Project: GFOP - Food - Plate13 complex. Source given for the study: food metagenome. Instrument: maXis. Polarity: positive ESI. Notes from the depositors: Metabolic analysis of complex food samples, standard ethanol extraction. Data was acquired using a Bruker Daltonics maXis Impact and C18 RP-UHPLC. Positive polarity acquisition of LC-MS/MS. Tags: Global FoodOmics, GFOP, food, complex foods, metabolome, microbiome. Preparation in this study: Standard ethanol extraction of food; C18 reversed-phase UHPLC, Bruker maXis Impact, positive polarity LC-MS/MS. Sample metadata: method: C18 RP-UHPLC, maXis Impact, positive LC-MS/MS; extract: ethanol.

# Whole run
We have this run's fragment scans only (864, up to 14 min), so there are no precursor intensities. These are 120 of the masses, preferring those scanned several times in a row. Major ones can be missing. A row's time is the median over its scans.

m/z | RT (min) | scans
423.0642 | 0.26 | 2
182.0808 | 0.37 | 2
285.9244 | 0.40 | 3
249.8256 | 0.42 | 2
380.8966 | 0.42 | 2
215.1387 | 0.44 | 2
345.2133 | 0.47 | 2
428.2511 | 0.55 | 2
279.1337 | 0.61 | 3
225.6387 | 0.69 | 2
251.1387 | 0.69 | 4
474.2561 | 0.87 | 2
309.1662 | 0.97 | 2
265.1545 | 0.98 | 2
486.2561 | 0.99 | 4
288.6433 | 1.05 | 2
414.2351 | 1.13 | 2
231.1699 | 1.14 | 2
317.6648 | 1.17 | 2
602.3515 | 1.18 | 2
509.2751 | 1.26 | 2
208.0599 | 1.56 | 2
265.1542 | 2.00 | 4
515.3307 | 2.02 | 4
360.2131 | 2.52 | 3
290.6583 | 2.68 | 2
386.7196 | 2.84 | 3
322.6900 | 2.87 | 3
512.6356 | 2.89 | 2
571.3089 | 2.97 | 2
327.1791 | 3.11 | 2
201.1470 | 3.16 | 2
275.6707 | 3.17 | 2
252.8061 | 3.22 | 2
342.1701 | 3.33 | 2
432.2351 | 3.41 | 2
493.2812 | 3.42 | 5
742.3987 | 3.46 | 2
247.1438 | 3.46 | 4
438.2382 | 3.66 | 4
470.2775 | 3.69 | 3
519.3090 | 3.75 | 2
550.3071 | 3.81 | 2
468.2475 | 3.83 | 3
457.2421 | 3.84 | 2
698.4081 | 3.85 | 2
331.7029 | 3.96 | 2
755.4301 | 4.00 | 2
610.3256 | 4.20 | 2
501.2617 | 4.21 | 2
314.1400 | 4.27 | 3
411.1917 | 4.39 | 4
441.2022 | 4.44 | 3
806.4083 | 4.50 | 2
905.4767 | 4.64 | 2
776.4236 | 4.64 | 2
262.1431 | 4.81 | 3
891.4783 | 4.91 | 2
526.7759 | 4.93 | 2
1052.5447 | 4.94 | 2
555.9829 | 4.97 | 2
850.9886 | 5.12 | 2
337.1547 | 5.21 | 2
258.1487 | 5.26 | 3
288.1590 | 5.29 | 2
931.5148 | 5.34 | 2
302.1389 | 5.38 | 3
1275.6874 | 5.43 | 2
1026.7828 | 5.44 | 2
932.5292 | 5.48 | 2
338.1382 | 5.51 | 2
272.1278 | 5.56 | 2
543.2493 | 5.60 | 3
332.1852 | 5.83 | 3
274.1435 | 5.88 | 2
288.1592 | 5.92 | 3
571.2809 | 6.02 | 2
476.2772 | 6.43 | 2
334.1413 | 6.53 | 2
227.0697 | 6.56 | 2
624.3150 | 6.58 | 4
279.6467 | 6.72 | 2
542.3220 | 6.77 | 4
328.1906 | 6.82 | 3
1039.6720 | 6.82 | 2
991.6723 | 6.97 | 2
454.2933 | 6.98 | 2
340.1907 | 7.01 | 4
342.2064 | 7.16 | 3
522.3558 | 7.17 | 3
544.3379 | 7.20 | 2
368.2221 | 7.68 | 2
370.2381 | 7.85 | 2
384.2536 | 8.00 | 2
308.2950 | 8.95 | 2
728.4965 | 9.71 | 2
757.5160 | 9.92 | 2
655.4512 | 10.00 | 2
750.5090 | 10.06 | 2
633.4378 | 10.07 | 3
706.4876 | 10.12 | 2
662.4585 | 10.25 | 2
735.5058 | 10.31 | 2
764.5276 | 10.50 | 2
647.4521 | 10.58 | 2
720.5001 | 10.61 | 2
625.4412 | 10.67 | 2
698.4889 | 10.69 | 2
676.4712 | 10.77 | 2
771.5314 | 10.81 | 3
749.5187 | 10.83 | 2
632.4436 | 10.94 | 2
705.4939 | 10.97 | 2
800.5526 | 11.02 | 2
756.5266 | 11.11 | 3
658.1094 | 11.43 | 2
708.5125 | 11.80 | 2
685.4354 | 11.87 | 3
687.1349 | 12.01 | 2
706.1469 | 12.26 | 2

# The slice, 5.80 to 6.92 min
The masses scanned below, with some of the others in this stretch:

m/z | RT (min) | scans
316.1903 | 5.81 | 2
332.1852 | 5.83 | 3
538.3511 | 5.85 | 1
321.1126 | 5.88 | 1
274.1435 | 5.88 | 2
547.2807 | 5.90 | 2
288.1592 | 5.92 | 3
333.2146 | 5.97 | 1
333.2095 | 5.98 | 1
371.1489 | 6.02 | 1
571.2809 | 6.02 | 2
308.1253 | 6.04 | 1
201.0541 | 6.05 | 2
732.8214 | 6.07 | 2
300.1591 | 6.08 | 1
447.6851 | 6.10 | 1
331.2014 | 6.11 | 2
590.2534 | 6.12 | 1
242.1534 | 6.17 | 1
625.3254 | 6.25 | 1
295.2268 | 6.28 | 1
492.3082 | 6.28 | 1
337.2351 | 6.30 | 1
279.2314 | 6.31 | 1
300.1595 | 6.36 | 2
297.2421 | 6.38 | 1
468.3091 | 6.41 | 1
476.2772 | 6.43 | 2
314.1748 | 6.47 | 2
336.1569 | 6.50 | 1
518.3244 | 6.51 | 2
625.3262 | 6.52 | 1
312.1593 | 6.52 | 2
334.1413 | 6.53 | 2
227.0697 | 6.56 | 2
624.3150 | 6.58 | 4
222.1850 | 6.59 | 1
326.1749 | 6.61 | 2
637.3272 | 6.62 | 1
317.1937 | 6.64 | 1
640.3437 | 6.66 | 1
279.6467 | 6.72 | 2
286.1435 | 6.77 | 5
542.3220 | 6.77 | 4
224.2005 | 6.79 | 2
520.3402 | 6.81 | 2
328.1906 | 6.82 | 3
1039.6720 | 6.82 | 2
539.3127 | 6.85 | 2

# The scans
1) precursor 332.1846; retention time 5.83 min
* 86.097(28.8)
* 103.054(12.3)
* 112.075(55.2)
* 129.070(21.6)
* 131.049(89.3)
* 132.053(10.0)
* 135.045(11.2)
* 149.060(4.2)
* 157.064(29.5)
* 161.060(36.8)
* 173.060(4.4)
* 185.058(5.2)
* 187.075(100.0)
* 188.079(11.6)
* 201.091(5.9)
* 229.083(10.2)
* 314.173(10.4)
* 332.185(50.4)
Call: Ion formula C19H26NO4+; adduct and structure open. (p = 0.99).
Peak assignments:
  86.097 C5H12N+
  103.054 C8H7+
  112.075 C6H10NO+
  129.070 C10H9+
  131.049 C9H7O+
  149.060 C9H9O2+
  157.064 C11H9O+
  161.060 C10H9O2+
  173.060 C11H9O2+
  187.075 C12H11O2+
  201.091 C13H13O2+
  314.173 C19H24NO3+ (loss of H2O)
  332.185 precursor

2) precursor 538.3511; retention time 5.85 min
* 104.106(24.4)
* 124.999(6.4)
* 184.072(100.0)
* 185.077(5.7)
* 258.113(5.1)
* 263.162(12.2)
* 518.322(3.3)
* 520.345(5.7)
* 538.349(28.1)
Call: Likely formula C26H52NO8P ([M+H]+, ion C26H53NO8P+). (p = 0.98). Class: Glycerophospholipids.
Peak assignments:
  104.106 C5H14NO+
  124.999 C2H6O4P+
  184.072 C5H15NO4P+
  258.113 C15H16NO3+
  538.349 precursor

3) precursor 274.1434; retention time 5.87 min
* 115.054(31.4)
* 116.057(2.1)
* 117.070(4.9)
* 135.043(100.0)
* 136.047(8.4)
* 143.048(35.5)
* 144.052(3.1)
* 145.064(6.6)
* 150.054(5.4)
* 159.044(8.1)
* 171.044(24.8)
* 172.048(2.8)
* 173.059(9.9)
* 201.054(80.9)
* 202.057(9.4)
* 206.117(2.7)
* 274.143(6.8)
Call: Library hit: Piperlonguminine; C16H19NO3; [M+H]+; O1COc2cc(C=CC=CC(=O)NCC(C)C)ccc21.
Peak assignments:
  115.054 C9H7+
  117.070 C9H9+
  135.043 C8H7O2+
  143.048 C10H7O+
  145.064 C10H9O+
  150.054 C8H8NO2+
  159.044 C10H7O2+
  171.044 C11H7O2+
  173.059 C11H9O2+ (piece *C=CC=Cc1ccc2c(c1)OCO2)
  201.054 C12H9O3+ (piece *C(=O)C=CC=Cc1ccc2c(c1)OCO2)
  206.117 C12H16NO2+ (loss of C4H4O)
  274.143 precursor

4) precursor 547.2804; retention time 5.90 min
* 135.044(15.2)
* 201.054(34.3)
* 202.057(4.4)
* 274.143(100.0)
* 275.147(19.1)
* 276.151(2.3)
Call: Appears at about the same time as scan 3, and together they fit one molecule, C16H19NO3, as [M+H]+ there and [2M+H]+ here. So this ion is probably C32H39N2O6+.
Peak assignments:
  135.044 C8H7O2+
  201.054 C12H9O3+
  274.143 C16H20NO3+

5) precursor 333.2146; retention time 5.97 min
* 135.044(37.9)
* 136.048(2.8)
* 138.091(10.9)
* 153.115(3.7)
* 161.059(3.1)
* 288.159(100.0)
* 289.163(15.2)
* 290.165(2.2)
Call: Ion formula probably C19H29N2O3+. (p = 0.73).
Peak assignments:
  135.044 C8H7O2+
  138.091 C8H12NO+
  288.159 C17H22NO3+ (loss of C2H7N)

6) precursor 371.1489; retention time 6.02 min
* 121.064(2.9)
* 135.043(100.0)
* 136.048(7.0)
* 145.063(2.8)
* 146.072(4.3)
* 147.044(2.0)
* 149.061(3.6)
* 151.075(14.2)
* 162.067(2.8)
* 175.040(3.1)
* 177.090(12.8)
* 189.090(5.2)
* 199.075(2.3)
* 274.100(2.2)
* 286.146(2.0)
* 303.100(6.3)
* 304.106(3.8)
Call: [M+H]+ of C21H22O6; best candidate, uncertain: Kusunokinin, COc1ccc(CC2COC(=O)C2Cc2ccc3c(c2)OCO3)cc1OC. (p = 0.68).
Peak assignments:
  135.043 C8H7O2+
  151.075 C9H11O2+
  177.090 C11H13O2+
  189.090 C12H13O2+
  303.100 C20H15O3+
Structure candidates for C21H22O6 [M+H]+, most likely first:
  Kusunokinin, COc1ccc(CC2COC(=O)C2Cc2ccc3c(c2)OCO3)cc1OC 68%
  COc1ccc(CC2COC(=O)C2Cc2cccc3c2OCO3)cc1OC 4%
  other 28%

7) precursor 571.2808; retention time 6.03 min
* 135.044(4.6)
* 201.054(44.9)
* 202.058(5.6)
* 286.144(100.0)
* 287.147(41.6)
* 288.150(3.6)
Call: Ion formula C34H39N2O6+; adduct and structure open. (p = 1.00). Class: Benzodioxoles.
Peak assignments:
  135.044 C8H7O2+
  201.054 C12H9O3+
  286.144 C17H20NO3+

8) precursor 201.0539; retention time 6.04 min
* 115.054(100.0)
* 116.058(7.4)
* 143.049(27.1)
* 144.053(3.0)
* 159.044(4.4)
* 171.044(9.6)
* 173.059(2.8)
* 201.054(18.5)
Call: Ion formula C12H9O3+; adduct and structure open. (p = 1.00). Class: Benzodioxoles.
Peak assignments:
  115.054 C9H7+ (loss of C3H2O3)
  143.049 C10H7O+ (loss of C2H2O2)
  159.044 C10H7O2+ (loss of C2H2O)
  171.044 C11H7O2+ (loss of CH2O)
  201.054 precursor

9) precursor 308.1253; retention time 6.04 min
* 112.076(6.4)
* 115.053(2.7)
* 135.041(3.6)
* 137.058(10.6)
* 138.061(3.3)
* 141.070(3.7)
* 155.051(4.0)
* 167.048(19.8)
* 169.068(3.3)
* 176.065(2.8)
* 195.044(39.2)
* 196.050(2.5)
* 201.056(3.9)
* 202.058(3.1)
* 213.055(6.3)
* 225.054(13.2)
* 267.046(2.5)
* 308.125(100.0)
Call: Likely Piperine, O=C(C=CC=Cc1ccc2c(c1)OCO2)N1CCCCC1 (C17H19NO3, [M+Na]+). Another ion of the same compound would help confirm this. (p = 0.86).
Peak assignments:
  112.076 C6H10NO+ (piece *C(=O)N1CCCCC1)
  115.053 C9H7+
  135.041 C6H8NaO2+
  137.058 C8H9O2+
  141.070 C11H9+
  195.044 C13H7O2+
  213.055 C13H9O3+ (loss of C4H10NNa)
  225.054 C14H9O3+
  308.125 precursor

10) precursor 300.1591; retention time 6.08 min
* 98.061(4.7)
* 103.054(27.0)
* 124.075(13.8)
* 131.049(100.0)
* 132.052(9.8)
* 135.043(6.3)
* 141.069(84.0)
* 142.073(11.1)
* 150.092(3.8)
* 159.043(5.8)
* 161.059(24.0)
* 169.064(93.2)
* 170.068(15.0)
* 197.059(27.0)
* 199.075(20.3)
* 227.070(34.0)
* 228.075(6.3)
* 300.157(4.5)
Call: Likely formula C18H21NO3 ([M+H]+, ion C18H22NO3+). (p = 0.98).
Peak assignments:
  98.061 C5H8NO+
  103.054 C8H7+
  124.075 C7H10NO+
  131.049 C9H7O+
  135.043 C8H7O2+
  141.069 C11H9+
  159.043 C10H7O2+
  161.059 C10H9O2+
  169.064 C12H9O+
  197.059 C13H9O2+
  199.075 C13H11O2+
  227.070 C14H11O3+ (loss of C4H11N)
  300.157 precursor
Structure candidates for C18H21NO3 [M+H]+, most likely first:
  CC(C)CNC(=O)C=CC=CC=Cc1ccc2c(c1)OCO2 (in silico) 19%
  other 81%

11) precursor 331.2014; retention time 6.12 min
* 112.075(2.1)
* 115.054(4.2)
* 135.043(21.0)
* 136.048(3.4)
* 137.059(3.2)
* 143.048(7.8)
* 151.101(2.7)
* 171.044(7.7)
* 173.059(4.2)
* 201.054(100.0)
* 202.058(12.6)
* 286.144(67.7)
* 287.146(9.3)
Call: Likely formula C19H26N2O3 ([M+H]+, ion C19H27N2O3+). (p = 0.99).
Peak assignments:
  115.054 C9H7+
  135.043 C8H7O2+
  143.048 C10H7O+
  171.044 C11H7O2+
  173.059 C11H9O2+
  201.054 C12H9O3+
  286.144 C17H20NO3+ (loss of C2H7N)

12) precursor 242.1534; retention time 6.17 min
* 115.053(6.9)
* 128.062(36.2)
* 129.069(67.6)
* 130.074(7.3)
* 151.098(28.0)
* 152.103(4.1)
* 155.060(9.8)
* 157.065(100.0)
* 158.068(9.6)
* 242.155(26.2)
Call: Ion formula C16H20NO+; adduct and structure open. (p = 1.00). Class: Piperidines.
Peak assignments:
  115.053 C9H7+
  128.062 C10H8+•
  129.069 C10H9+
  151.098 C9H13NO+•
  157.065 C11H9O+ (loss of C5H11N)
  242.155 precursor

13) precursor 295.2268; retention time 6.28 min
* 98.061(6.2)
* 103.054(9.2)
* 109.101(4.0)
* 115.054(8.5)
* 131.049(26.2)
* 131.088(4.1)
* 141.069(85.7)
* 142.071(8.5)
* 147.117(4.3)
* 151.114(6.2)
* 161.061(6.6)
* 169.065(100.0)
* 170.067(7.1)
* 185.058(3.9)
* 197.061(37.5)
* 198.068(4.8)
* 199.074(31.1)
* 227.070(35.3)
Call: No confident formula. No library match.

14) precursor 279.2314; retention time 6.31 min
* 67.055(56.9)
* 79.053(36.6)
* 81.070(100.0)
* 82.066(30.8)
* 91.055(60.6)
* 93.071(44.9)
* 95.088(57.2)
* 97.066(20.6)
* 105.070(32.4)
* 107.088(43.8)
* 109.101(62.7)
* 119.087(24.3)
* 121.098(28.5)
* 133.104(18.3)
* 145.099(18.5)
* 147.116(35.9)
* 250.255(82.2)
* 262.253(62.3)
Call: Ion formula C18H31O2+; adduct and structure open.

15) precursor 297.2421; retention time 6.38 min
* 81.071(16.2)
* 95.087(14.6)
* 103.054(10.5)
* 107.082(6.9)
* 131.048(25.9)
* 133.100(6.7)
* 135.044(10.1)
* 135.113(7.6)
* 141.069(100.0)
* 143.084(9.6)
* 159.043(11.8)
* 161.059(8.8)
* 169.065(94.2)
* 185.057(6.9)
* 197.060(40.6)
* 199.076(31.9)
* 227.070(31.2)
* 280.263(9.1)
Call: Ion formula probably C18H33O3+. Another ion of the same compound would help confirm this. Much of the strong signal is not assigned to this ion.

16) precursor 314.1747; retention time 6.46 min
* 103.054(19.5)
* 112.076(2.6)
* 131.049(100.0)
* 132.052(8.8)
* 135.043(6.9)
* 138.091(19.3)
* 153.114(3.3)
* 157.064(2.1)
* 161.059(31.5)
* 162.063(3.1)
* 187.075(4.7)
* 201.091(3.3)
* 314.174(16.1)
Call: Ion formula C19H24NO3+; adduct and structure open. (p = 1.00).
Peak assignments:
  103.054 C8H7+
  131.049 C9H7O+
  135.043 C8H7O2+
  138.091 C8H12NO+
  161.059 C10H9O2+
  187.075 C12H11O2+
  314.174 precursor

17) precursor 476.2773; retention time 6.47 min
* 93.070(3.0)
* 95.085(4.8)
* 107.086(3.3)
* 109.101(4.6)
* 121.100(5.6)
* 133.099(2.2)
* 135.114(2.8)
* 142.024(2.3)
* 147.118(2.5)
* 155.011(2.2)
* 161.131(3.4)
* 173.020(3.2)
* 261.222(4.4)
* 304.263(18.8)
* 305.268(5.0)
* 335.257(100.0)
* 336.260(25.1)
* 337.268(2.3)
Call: Fragments are those of a lysophosphatidylethanolamine. Mass fits LPE 18:3, C23H42NO7P, as [M+H]+.
Peak assignments:
  95.085 C7H11+
  109.101 C8H13+
  121.100 C9H13+
  261.222 C18H29O+
  304.263 C20H34NO+
  335.257 C21H35O3+

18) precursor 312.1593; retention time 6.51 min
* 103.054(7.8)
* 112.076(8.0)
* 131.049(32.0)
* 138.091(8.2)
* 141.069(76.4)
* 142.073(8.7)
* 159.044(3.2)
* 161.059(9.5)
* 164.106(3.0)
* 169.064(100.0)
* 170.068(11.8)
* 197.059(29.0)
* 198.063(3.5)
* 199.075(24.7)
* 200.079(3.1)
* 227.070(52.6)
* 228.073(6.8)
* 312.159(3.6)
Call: Ion formula C19H22NO3+; adduct and structure open. (p = 1.00).
Peak assignments:
  103.054 C8H7+
  112.076 C6H10NO+
  131.049 C9H7O+
  138.091 C8H12NO+
  141.069 C11H9+
  161.059 C10H9O2+
  169.064 C12H9O+
  197.059 C13H9O2+
  199.075 C13H11O2+
  227.070 C14H11O3+ (loss of C5H11N)
  312.159 precursor

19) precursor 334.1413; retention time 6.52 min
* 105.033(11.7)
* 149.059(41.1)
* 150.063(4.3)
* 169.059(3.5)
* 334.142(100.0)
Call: [M+Na]+ of C19H21NO3; best candidate, uncertain: Piperettine, O=C(C=CC=CC=Cc1ccc2c(c1)OCO2)N1CCCCC1. Another ion of the same compound would help confirm this. (p = 0.65).
Peak assignments:
  105.033 C7H5O+
  149.059 C9H9O2+
  334.142 precursor

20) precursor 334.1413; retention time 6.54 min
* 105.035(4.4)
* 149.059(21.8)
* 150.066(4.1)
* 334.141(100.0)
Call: [M+Na]+ of C19H21NO3; best candidate, uncertain: Piperettine, O=C(C=CC=CC=Cc1ccc2c(c1)OCO2)N1CCCCC1. (p = 0.65). Class: Benzodioxoles. Another ion of the same compound would help confirm this.
Peak assignments:
  149.059 C9H9O2+
  334.141 precursor

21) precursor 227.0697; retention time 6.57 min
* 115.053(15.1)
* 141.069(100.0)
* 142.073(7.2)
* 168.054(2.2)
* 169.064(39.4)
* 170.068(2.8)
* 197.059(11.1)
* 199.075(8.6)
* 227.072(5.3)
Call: Ion formula C14H11O3+; adduct and structure open. (p = 0.99).
Peak assignments:
  115.053 C9H7+
  141.069 C11H9+ (loss of C3H2O3)
  169.064 C12H9O+ (loss of C2H2O2)
  197.059 C13H9O2+ (loss of CH2O)
  199.075 C13H11O2+ (loss of CO)
  227.072 precursor

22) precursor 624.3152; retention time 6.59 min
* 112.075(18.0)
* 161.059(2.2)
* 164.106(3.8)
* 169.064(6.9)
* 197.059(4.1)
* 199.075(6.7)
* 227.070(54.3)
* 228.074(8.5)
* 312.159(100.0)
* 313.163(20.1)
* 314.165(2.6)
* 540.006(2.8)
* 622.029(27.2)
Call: Candidate ion formulas, none certain: C28H51NO12P+, score 0.15. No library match.

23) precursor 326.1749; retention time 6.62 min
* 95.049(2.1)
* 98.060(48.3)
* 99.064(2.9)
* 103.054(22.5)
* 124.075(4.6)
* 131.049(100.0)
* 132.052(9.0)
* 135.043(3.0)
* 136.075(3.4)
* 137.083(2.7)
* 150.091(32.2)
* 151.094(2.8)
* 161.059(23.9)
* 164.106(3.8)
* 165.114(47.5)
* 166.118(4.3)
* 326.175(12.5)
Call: Ion formula C20H24NO3+; adduct and structure open. (p = 1.00). Class: Benzodioxoles.
Peak assignments:
  98.060 C5H8NO+
  103.054 C8H7+
  124.075 C7H10NO+
  131.049 C9H7O+
  150.091 C9H12NO+
  161.059 C10H9O2+
  165.114 C10H15NO+•
  326.175 precursor

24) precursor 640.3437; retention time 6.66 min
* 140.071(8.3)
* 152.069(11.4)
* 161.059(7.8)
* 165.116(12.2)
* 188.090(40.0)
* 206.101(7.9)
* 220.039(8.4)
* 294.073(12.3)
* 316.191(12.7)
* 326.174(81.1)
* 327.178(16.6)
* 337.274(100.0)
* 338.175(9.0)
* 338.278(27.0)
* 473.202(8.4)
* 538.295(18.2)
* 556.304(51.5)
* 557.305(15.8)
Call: Likely formula C29H54NO12P ([M+H]+, ion C29H55NO12P+). (p = 0.94).
Peak assignments:
  140.071 C7H10NO2+
  161.059 C10H9O2+
  188.090 C8H14NO4+
  206.101 C8H16NO5+
  294.073 C10H17NO7P+
  316.191 C19H26NO3+
  337.274 C21H37O3+
  338.175 C21H24NO3+
  556.304 C28H47NO8P+
Structure candidates for C29H54NO12P [M+H]+, most likely first:
  CCCCCC=CCC=CCCCCCCCC(=O)OCC(O)COP(=O)(O)OCCNCC1(O)OCC(O)C(O)C1O 30%
  CCCCCC=CCC=CCCCCCCCC(=O)OC(CO)COP(=O)(O)OCCNCC1(O)OCC(O)C(O)C1O 23%
  Hexosyl LPE 18:2, CCCCCC=CCC=CCCCCCCCC(=O)OC(CO)COP(=O)(O)OCCNC1OC(CO)C(O)C(O)C1O 14%
  other 33%

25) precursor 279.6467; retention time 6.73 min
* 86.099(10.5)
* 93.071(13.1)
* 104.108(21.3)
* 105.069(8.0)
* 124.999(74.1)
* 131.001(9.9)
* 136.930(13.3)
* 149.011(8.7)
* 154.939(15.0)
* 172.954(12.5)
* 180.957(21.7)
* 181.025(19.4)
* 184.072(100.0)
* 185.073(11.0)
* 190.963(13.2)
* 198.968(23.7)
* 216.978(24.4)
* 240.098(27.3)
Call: No confident formula. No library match.

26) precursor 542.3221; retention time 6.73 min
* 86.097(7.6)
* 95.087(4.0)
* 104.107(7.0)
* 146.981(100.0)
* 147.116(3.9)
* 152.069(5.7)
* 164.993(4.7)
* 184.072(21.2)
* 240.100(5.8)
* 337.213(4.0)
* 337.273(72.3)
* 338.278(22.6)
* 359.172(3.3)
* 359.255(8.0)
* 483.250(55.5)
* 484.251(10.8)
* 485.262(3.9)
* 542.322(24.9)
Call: Likely formula C26H50NO7P ([M+Na]+, ion C26H50NNaO7P+). (p = 0.99).
Peak assignments:
  86.097 C5H12N+
  104.107 C5H14NO+
  146.981 C2H5NaO4P+
  152.069 C6H11NNaO2+
  240.100 C15H14NO2+
  337.213 C16H34O5P+
  337.273 C21H37O3+
  483.250 C23H41NaO7P+ (loss of C3H9N)
  542.322 precursor

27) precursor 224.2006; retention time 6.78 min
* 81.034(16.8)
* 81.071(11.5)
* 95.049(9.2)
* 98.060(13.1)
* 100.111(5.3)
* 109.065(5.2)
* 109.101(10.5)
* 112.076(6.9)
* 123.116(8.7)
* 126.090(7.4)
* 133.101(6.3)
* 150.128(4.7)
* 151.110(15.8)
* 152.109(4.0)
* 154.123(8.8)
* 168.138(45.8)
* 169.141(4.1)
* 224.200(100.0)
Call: Probably FA 10:2 amide of isobutylamine, C14H25NO, as [M+H]+. (p = 0.77).
Peak assignments:
  81.034 C5H5O+
  95.049 C6H7O+
  98.060 C5H8NO+
  100.111 C6H14N+
  109.065 C7H9O+
  109.101 C8H13+
  112.076 C6H10NO+
  123.116 C9H15+
  150.128 C10H16N+ (loss of C4H10O)
  151.110 C10H15O+ (loss of C4H11N)
  168.138 C10H18NO+ (loss of C4H8)
  224.200 precursor

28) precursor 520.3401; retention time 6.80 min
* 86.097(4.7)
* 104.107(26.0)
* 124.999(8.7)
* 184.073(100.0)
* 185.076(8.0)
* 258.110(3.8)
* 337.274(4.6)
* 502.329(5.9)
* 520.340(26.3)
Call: Comes out with scan 26, and the two masses fit one molecule, C26H50NO7P, as [M+Na]+ there and [M+H]+ here. Fragments are those of a lysophosphatidylcholine. Mass fits LPC 18:2, C26H50NO7P, as [M+H]+. The chain is known only by its carbons and double bonds.
Peak assignments:
  86.097 C5H12N+
  104.107 C5H14NO+
  124.999 C2H6O4P+
  184.073 C5H15NO4P+
  337.274 C21H37O3+
  502.329 C26H49NO6P+ (loss of H2O)
  520.340 precursor

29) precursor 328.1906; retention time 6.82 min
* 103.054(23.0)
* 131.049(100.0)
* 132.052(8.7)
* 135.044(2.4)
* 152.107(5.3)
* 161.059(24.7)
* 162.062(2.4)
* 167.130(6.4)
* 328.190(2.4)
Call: Ion formula C20H26NO3+; adduct and structure open. (p = 1.00). Class: Benzodioxoles.
Peak assignments:
  103.054 C8H7+
  131.049 C9H7O+
  152.107 C9H14NO+
  161.059 C10H9O2+
  328.190 precursor

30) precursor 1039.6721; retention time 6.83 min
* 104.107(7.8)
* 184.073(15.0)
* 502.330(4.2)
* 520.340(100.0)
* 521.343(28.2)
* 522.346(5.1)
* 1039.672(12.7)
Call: Comes out with scan 28, and the two masses fit one molecule, C26H50NO7P, as [M+H]+ there and [2M+H]+ here. That would make the ion C52H101N2O14P2+.

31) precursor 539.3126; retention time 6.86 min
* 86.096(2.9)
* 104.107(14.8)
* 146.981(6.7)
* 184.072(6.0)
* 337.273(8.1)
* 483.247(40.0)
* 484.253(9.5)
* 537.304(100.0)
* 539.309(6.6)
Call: Precursor loses C4H8 to 483.247. Small ions: 104.107 C5H14NO+. No confident formula. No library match.

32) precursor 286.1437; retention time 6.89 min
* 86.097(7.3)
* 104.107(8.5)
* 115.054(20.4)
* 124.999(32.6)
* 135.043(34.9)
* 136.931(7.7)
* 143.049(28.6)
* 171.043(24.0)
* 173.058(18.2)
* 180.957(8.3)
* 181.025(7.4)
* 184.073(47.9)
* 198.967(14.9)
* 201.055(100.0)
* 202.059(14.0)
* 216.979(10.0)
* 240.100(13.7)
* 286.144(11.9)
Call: Small ions: 115.054 C9H7+, 104.107 C5H14NO+. No confident formula. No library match.

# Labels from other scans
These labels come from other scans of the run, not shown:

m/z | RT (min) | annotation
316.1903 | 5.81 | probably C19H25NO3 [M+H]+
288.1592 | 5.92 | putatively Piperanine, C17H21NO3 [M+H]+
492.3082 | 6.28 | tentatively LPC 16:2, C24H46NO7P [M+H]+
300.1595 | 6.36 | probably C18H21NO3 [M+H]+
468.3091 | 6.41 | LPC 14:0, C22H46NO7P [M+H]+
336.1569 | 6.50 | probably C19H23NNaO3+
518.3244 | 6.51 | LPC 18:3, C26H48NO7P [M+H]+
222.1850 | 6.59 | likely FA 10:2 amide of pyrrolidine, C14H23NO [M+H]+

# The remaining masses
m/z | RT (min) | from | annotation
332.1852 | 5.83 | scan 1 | C19H26NO4+
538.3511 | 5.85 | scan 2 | probably C26H52NO8P [M+H]+
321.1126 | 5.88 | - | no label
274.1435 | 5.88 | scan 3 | putatively Piperlonguminine, C16H19NO3 [M+H]+
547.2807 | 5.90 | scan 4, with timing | probably [2M+H]+ of the molecule that gives 274.1435 (putatively Piperlonguminine)
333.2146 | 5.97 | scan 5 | tentatively C19H29N2O3+
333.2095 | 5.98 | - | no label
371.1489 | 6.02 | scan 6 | tentatively Kusunokinin, C21H22O6 [M+H]+
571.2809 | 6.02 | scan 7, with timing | probably [2M+H]+ of the molecule that gives 308.1253 (likely Piperine)
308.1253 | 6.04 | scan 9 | likely Piperine, C17H19NO3 [M+Na]+
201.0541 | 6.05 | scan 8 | C12H9O3+
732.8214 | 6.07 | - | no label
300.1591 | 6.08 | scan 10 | probably C18H21NO3 [M+H]+
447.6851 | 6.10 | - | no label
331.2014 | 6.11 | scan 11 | probably C19H26N2O3 [M+H]+
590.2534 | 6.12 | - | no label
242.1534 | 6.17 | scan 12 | C16H20NO+
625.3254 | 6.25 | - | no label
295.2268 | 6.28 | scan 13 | no label
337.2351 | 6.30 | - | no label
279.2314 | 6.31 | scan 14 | probably C18H31O2+
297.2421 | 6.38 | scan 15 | tentatively C18H33O3+ (the spectrum may be mixed)
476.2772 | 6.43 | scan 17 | LPE 18:3, C23H42NO7P [M+H]+
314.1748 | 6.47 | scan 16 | C19H24NO3+
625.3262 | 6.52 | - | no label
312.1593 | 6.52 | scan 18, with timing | probably [M+H]+ of the molecule that gives 334.1413 (tentatively Piperettine)
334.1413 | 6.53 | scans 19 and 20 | tentatively Piperettine, C19H21NO3 [M+Na]+
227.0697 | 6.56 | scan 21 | C14H11O3+
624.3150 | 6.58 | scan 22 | no label
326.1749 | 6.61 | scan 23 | C20H24NO3+
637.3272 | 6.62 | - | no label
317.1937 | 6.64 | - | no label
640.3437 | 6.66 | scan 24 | probably C29H54NO12P [M+H]+
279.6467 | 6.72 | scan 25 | no label
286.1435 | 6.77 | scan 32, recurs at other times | no label (perhaps background, or a peak's tail)
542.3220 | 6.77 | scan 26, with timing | probably [M+Na]+ of the molecule that gives 520.3402 (LPC 18:2)
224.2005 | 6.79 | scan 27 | likely FA 10:2 amide of isobutylamine, C14H25NO [M+H]+
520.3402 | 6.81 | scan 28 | LPC 18:2, C26H50NO7P [M+H]+
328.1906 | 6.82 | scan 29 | C20H26NO3+
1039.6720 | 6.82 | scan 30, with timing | probably [2M+H]+ of the molecule that gives 520.3402 (LPC 18:2)
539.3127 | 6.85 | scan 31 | no label

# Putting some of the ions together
- At 5.88 min, 2 masses probably come from one molecule, putatively Piperlonguminine (C16H19NO3): 274.1435 [M+H]+ and 547.2807 [2M+H]+.
- At 6.04 min, 2 masses probably come from one molecule, likely Piperine (C17H19NO3): 308.1253 [M+Na]+ and 571.2809 [2M+H]+.
- At 6.53 min, 2 masses probably come from one molecule, tentatively Piperettine (C19H21NO3): 334.1413 [M+Na]+ and 312.1593 [M+H]+.
- At 6.81 min, 3 masses probably come from one molecule, LPC 18:2 (C26H50NO7P): 520.3402 [M+H]+, 542.3220 [M+Na]+ and 1039.6720 [2M+H]+.